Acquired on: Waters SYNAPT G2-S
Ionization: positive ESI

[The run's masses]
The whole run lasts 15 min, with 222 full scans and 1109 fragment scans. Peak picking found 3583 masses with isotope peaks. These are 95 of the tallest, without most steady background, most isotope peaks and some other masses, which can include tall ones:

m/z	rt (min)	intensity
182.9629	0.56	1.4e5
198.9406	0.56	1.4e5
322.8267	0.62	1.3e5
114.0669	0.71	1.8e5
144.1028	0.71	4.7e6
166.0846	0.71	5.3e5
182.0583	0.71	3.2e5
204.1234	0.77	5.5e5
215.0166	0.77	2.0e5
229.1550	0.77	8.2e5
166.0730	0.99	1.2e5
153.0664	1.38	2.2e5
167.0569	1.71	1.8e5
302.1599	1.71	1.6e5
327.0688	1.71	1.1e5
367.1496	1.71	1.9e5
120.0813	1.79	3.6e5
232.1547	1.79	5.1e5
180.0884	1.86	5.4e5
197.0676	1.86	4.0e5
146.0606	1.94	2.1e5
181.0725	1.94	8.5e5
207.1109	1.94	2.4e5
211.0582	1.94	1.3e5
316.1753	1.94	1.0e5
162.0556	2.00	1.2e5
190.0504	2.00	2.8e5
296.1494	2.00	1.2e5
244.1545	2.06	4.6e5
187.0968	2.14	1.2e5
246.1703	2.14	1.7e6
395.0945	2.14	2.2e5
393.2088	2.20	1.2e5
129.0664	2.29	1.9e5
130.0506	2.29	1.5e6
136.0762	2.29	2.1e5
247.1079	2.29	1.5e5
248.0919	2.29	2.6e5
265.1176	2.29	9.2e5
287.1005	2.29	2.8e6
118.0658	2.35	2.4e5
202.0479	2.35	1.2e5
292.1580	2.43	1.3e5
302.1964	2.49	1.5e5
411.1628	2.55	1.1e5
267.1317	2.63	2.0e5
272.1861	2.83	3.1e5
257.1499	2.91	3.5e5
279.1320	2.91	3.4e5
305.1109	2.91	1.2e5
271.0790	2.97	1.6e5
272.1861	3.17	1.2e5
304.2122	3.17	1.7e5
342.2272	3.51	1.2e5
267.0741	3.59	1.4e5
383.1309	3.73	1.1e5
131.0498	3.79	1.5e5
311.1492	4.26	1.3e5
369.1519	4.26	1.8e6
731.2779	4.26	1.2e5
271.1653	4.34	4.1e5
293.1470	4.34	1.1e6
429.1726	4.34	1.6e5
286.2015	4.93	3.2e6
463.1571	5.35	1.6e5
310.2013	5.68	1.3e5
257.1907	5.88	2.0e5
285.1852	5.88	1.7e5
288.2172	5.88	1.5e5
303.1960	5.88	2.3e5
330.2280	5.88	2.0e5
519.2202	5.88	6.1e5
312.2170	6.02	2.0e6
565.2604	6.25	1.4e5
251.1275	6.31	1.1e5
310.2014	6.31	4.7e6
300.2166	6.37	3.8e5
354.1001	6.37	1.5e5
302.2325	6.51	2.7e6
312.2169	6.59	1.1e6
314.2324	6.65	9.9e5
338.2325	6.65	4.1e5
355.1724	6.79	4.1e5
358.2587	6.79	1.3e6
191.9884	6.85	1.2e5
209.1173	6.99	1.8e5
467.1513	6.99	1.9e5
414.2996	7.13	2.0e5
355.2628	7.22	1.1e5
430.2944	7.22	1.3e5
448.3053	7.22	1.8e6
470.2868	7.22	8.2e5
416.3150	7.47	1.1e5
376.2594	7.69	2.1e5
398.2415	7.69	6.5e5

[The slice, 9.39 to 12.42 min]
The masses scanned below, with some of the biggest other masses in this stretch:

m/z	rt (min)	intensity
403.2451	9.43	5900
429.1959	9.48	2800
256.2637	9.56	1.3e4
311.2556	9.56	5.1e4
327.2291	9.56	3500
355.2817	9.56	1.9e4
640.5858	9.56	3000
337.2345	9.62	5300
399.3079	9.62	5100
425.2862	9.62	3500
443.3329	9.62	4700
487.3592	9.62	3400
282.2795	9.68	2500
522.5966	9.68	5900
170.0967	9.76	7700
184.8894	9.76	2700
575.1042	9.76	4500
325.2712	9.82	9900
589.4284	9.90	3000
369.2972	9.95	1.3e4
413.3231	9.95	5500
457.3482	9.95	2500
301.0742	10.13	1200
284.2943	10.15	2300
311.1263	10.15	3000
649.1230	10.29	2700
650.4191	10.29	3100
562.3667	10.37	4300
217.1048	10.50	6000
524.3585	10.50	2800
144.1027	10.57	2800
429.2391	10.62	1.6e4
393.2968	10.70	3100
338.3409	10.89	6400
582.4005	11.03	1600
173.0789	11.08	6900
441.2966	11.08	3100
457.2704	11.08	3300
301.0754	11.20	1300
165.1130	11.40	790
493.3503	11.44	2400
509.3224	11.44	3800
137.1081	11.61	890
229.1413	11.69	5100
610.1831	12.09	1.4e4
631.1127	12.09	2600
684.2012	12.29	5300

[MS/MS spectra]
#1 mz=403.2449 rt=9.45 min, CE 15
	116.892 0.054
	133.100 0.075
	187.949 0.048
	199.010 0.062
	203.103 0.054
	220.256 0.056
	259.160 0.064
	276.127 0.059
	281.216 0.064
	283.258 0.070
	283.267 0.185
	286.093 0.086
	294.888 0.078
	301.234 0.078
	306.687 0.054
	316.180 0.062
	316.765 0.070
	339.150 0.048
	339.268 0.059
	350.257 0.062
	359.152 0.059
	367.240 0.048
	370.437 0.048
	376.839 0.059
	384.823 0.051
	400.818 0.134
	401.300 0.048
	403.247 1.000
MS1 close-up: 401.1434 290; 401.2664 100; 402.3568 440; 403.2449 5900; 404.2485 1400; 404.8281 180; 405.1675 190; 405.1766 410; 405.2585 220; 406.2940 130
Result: Ion formula probably C24H35O5+. This spectrum alone may not be enough to confirm it.

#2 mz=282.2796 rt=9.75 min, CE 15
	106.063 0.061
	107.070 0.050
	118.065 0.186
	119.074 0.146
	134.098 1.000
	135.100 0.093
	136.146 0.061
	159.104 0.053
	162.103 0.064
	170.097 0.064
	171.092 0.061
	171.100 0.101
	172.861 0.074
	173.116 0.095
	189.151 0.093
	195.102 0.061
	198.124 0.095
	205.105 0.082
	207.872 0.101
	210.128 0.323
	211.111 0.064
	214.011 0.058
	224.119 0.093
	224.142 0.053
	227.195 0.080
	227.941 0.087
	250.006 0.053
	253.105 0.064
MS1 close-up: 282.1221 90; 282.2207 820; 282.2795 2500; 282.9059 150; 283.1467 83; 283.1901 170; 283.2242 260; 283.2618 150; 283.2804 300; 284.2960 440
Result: Ion formula probably C18H36NO+. The spectrum may be mixed.

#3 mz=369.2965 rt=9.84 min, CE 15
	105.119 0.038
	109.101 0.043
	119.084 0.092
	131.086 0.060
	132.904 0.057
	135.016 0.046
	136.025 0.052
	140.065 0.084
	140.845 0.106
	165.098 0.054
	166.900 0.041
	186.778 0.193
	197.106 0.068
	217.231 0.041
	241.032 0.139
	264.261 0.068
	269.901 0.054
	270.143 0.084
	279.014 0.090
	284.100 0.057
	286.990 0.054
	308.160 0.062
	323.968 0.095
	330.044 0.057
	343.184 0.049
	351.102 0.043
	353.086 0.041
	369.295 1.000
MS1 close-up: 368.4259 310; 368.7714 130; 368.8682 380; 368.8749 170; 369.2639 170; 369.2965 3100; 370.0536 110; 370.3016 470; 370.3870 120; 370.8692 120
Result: By mass alone: 131.086 C10H11+, 109.101 C8H13+.

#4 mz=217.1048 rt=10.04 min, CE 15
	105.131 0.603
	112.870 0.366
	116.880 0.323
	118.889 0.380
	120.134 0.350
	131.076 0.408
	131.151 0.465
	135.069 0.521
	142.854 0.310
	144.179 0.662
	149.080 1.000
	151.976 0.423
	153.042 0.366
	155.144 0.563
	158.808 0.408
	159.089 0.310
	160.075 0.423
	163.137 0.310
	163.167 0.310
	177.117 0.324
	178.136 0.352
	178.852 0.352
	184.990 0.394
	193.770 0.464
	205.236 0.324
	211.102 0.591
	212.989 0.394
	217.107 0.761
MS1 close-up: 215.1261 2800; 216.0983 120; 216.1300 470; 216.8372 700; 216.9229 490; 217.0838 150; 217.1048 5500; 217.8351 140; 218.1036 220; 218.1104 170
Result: Not annotated.

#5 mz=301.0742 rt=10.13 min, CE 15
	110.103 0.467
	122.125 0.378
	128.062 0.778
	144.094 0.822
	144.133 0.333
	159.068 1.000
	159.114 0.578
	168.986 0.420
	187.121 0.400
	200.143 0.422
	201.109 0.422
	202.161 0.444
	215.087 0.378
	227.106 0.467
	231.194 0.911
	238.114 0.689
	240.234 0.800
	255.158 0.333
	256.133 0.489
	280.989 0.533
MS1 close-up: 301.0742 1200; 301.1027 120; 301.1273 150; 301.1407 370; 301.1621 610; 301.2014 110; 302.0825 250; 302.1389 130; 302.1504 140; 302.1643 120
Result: Ion formula C18H15NaOP+; adduct and structure open. Another ion of the same compound would help confirm this. Some main peaks are unassigned, so the spectrum may be mixed. The spectrum may be mixed.

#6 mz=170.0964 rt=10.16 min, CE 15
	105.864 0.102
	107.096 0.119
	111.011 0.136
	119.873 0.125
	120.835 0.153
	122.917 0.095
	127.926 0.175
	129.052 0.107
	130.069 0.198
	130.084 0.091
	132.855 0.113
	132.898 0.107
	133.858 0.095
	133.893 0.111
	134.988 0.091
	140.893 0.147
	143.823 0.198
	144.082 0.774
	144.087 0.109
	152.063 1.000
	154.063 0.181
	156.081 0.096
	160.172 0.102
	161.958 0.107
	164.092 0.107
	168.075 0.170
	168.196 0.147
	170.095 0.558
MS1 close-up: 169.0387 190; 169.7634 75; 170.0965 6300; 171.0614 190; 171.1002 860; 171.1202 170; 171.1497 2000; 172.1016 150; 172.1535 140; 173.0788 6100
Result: Ion formula probably C12H12N+.

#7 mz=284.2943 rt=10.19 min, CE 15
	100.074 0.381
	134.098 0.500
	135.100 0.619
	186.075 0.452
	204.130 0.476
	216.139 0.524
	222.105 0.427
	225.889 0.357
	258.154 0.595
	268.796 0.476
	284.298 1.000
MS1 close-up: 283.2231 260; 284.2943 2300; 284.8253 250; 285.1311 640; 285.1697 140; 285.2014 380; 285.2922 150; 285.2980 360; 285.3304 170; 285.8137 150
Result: Ion formula probably C18H38NO+. Some main peaks are unassigned, so the spectrum may be mixed.

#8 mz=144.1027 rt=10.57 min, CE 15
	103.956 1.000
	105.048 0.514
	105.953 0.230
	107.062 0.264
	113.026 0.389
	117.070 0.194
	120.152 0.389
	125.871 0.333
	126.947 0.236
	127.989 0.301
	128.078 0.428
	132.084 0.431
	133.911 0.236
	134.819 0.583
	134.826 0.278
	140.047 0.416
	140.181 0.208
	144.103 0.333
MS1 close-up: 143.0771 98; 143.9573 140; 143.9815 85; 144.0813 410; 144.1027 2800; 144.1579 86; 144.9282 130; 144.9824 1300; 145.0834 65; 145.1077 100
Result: Ion formula C7H14NO2+; adduct and structure open. A better scan would help confirm this. Some main peaks are unassigned, so the spectrum may be mixed.

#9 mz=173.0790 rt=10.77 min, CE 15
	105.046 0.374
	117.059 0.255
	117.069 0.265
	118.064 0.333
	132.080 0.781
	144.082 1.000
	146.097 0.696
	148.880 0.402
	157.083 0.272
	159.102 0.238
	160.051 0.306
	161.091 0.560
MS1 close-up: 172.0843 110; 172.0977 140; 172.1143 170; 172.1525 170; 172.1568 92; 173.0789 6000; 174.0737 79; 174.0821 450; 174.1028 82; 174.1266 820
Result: No confident match or formula.

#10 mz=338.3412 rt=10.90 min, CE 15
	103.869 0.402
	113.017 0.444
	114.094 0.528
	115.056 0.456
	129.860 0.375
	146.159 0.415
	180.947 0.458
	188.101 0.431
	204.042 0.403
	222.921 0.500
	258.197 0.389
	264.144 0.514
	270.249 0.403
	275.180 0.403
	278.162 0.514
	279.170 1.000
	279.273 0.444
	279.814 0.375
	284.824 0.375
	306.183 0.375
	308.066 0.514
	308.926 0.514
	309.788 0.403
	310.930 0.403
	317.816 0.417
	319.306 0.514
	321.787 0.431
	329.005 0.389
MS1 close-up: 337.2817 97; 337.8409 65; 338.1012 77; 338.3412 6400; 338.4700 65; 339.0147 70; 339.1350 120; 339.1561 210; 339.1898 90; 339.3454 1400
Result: Ion formula probably C22H44NO+. A better scan would help confirm this. Some main peaks are unassigned, so the spectrum may be mixed.

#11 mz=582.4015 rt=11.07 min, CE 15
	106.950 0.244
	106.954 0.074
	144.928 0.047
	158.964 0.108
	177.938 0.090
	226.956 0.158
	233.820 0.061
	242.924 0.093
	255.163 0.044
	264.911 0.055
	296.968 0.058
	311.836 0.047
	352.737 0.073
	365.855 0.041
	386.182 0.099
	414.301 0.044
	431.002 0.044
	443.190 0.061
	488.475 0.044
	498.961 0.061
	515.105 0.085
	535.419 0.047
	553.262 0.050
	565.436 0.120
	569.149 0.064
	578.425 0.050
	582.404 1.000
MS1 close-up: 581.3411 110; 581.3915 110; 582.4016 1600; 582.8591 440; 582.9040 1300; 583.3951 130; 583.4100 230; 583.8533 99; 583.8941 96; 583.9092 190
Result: Ion formula probably C32H56NO8+. This spectrum alone may not be enough to confirm it. The spectrum may be mixed.

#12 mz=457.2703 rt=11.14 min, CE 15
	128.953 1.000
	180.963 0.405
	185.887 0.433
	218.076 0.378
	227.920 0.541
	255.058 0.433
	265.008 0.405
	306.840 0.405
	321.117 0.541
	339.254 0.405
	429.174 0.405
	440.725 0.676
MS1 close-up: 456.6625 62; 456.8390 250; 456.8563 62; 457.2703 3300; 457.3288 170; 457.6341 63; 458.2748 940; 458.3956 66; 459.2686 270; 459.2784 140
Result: Ion formula C26H42KO4+; adduct and structure open. Another ion of the same compound would help confirm this. Some main peaks are unassigned, so the spectrum may be mixed.

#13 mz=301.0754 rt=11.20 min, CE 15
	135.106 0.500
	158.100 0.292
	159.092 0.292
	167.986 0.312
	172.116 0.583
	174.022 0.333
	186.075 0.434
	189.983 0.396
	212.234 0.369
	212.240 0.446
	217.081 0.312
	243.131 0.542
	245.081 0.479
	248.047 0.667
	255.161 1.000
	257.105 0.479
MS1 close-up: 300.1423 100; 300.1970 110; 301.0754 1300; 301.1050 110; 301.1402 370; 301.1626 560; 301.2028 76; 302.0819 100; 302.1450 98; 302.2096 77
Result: Ion formula C18H15NaOP+; adduct and structure open. Another ion of the same compound would help confirm this. Some main peaks are unassigned, so the spectrum may be mixed. The spectrum may be mixed.

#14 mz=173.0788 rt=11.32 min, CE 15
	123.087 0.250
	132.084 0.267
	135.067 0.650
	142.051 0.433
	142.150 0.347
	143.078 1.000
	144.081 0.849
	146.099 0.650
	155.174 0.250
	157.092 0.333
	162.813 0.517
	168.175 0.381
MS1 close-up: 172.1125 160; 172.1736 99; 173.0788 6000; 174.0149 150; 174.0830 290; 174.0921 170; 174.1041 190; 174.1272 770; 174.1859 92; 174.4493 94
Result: Unknown.

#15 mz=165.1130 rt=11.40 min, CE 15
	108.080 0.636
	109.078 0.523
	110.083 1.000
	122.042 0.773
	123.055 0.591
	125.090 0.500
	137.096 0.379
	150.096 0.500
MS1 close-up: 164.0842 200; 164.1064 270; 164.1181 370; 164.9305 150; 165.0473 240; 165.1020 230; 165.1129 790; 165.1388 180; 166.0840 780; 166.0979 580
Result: Ion formula probably C8H13N4+. A better scan would help confirm this. Some main peaks are unassigned, so the spectrum may be mixed. The spectrum may be mixed.

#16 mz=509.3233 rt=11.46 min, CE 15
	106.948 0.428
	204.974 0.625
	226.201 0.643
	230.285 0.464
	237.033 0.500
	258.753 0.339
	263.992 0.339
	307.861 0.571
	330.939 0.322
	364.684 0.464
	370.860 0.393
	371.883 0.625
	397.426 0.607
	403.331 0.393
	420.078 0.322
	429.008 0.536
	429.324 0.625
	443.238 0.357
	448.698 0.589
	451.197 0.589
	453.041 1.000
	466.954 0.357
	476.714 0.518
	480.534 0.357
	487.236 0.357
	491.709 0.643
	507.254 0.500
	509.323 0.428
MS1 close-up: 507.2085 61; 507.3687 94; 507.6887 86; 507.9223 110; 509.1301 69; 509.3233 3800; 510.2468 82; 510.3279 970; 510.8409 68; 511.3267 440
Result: Ion formula probably C27H50KO6+. Another ion of the same compound would help confirm this. Some main peaks are unassigned, so the spectrum may be mixed.

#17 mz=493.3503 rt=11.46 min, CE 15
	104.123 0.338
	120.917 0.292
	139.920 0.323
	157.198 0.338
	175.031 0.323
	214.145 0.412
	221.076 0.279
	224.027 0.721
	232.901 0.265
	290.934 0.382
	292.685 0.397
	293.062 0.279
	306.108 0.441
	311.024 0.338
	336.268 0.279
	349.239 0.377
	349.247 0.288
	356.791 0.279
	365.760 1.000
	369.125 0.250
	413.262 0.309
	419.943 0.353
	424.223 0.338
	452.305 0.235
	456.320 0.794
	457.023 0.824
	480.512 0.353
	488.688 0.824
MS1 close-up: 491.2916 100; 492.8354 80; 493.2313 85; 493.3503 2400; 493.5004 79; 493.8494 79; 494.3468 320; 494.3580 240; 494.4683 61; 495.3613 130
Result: Ion formula probably C27H50NaO6+. A better scan would help confirm this. Some main peaks are unassigned, so the spectrum may be mixed.

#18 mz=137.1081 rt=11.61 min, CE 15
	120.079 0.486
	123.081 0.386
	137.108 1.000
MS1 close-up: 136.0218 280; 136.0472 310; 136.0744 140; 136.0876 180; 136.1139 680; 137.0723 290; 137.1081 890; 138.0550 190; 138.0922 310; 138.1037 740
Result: Likely formula C8H12N2 ([M+H]+, ion C8H13N2+). Estimated probability 0.70. The spectrum may be mixed.
Structure candidates for C8H12N2 [M+H]+, most likely first:
  NCc1cccc(CN)c1 0.13
  2-methylcyclohepta-1,4,6-triene-1,4-diamine, CC1=C(N)C=CC=C(N)C1 0.06
  4-(2-aminoethyl)aniline, NCCc1ccc(N)cc1 0.04
  other 0.77
Peak formulas, by exact mass:
  m/z 120.079 C8H10N+ (NH3 lost)
  m/z 137.108 precursor

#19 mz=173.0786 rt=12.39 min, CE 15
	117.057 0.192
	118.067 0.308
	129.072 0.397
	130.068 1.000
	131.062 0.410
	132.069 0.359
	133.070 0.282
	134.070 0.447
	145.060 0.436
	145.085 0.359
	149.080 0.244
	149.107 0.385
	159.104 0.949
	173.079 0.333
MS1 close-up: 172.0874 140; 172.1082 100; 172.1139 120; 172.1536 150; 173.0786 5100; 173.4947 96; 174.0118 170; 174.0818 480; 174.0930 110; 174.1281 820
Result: Mass differences fit CO to 145.085. By mass alone: 145.060 C5H9N2O3+.

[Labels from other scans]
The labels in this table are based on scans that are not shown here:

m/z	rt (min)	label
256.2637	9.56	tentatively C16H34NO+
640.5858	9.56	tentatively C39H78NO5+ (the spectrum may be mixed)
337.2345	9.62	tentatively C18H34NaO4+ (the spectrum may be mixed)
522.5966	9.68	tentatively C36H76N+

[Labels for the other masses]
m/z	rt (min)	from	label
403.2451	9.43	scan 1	tentatively C24H35O5+
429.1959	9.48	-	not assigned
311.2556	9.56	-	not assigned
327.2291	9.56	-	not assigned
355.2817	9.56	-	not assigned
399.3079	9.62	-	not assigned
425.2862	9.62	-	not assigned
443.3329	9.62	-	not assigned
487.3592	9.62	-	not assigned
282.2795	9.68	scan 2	tentatively C18H36NO+ (the spectrum may be mixed)
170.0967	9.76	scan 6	tentatively C12H12N+
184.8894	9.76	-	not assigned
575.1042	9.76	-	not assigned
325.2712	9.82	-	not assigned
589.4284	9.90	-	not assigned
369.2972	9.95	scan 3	not assigned
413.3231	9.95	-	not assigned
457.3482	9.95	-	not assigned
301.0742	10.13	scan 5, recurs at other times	probably C18H15NaOP+ (the spectrum may be mixed) (perhaps background, or a peak's tail)
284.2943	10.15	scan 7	tentatively C18H38NO+ (the spectrum may be mixed)
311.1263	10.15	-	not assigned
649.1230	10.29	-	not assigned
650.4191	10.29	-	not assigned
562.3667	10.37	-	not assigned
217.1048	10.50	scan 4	not assigned
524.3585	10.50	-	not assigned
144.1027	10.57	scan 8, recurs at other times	probably C7H14NO2+ (the spectrum may be mixed) (perhaps background, or a peak's tail)
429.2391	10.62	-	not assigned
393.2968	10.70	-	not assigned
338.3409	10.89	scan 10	tentatively C22H44NO+ (the spectrum may be mixed)
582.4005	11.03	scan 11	tentatively C32H56NO8+ (the spectrum may be mixed)
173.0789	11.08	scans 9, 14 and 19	not assigned
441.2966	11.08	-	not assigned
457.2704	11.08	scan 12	probably C26H42KO4+ (the spectrum may be mixed)
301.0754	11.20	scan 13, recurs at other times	probably C18H15NaOP+ (the spectrum may be mixed) (perhaps background, or a peak's tail)
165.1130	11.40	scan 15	tentatively C8H13N4+ (the spectrum may be mixed)
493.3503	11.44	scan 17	tentatively C27H50NaO6+ (the spectrum may be mixed)
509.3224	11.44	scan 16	tentatively C27H50KO6+ (the spectrum may be mixed)
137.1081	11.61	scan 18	probably C8H12N2 [M+H]+ (the spectrum may be mixed)
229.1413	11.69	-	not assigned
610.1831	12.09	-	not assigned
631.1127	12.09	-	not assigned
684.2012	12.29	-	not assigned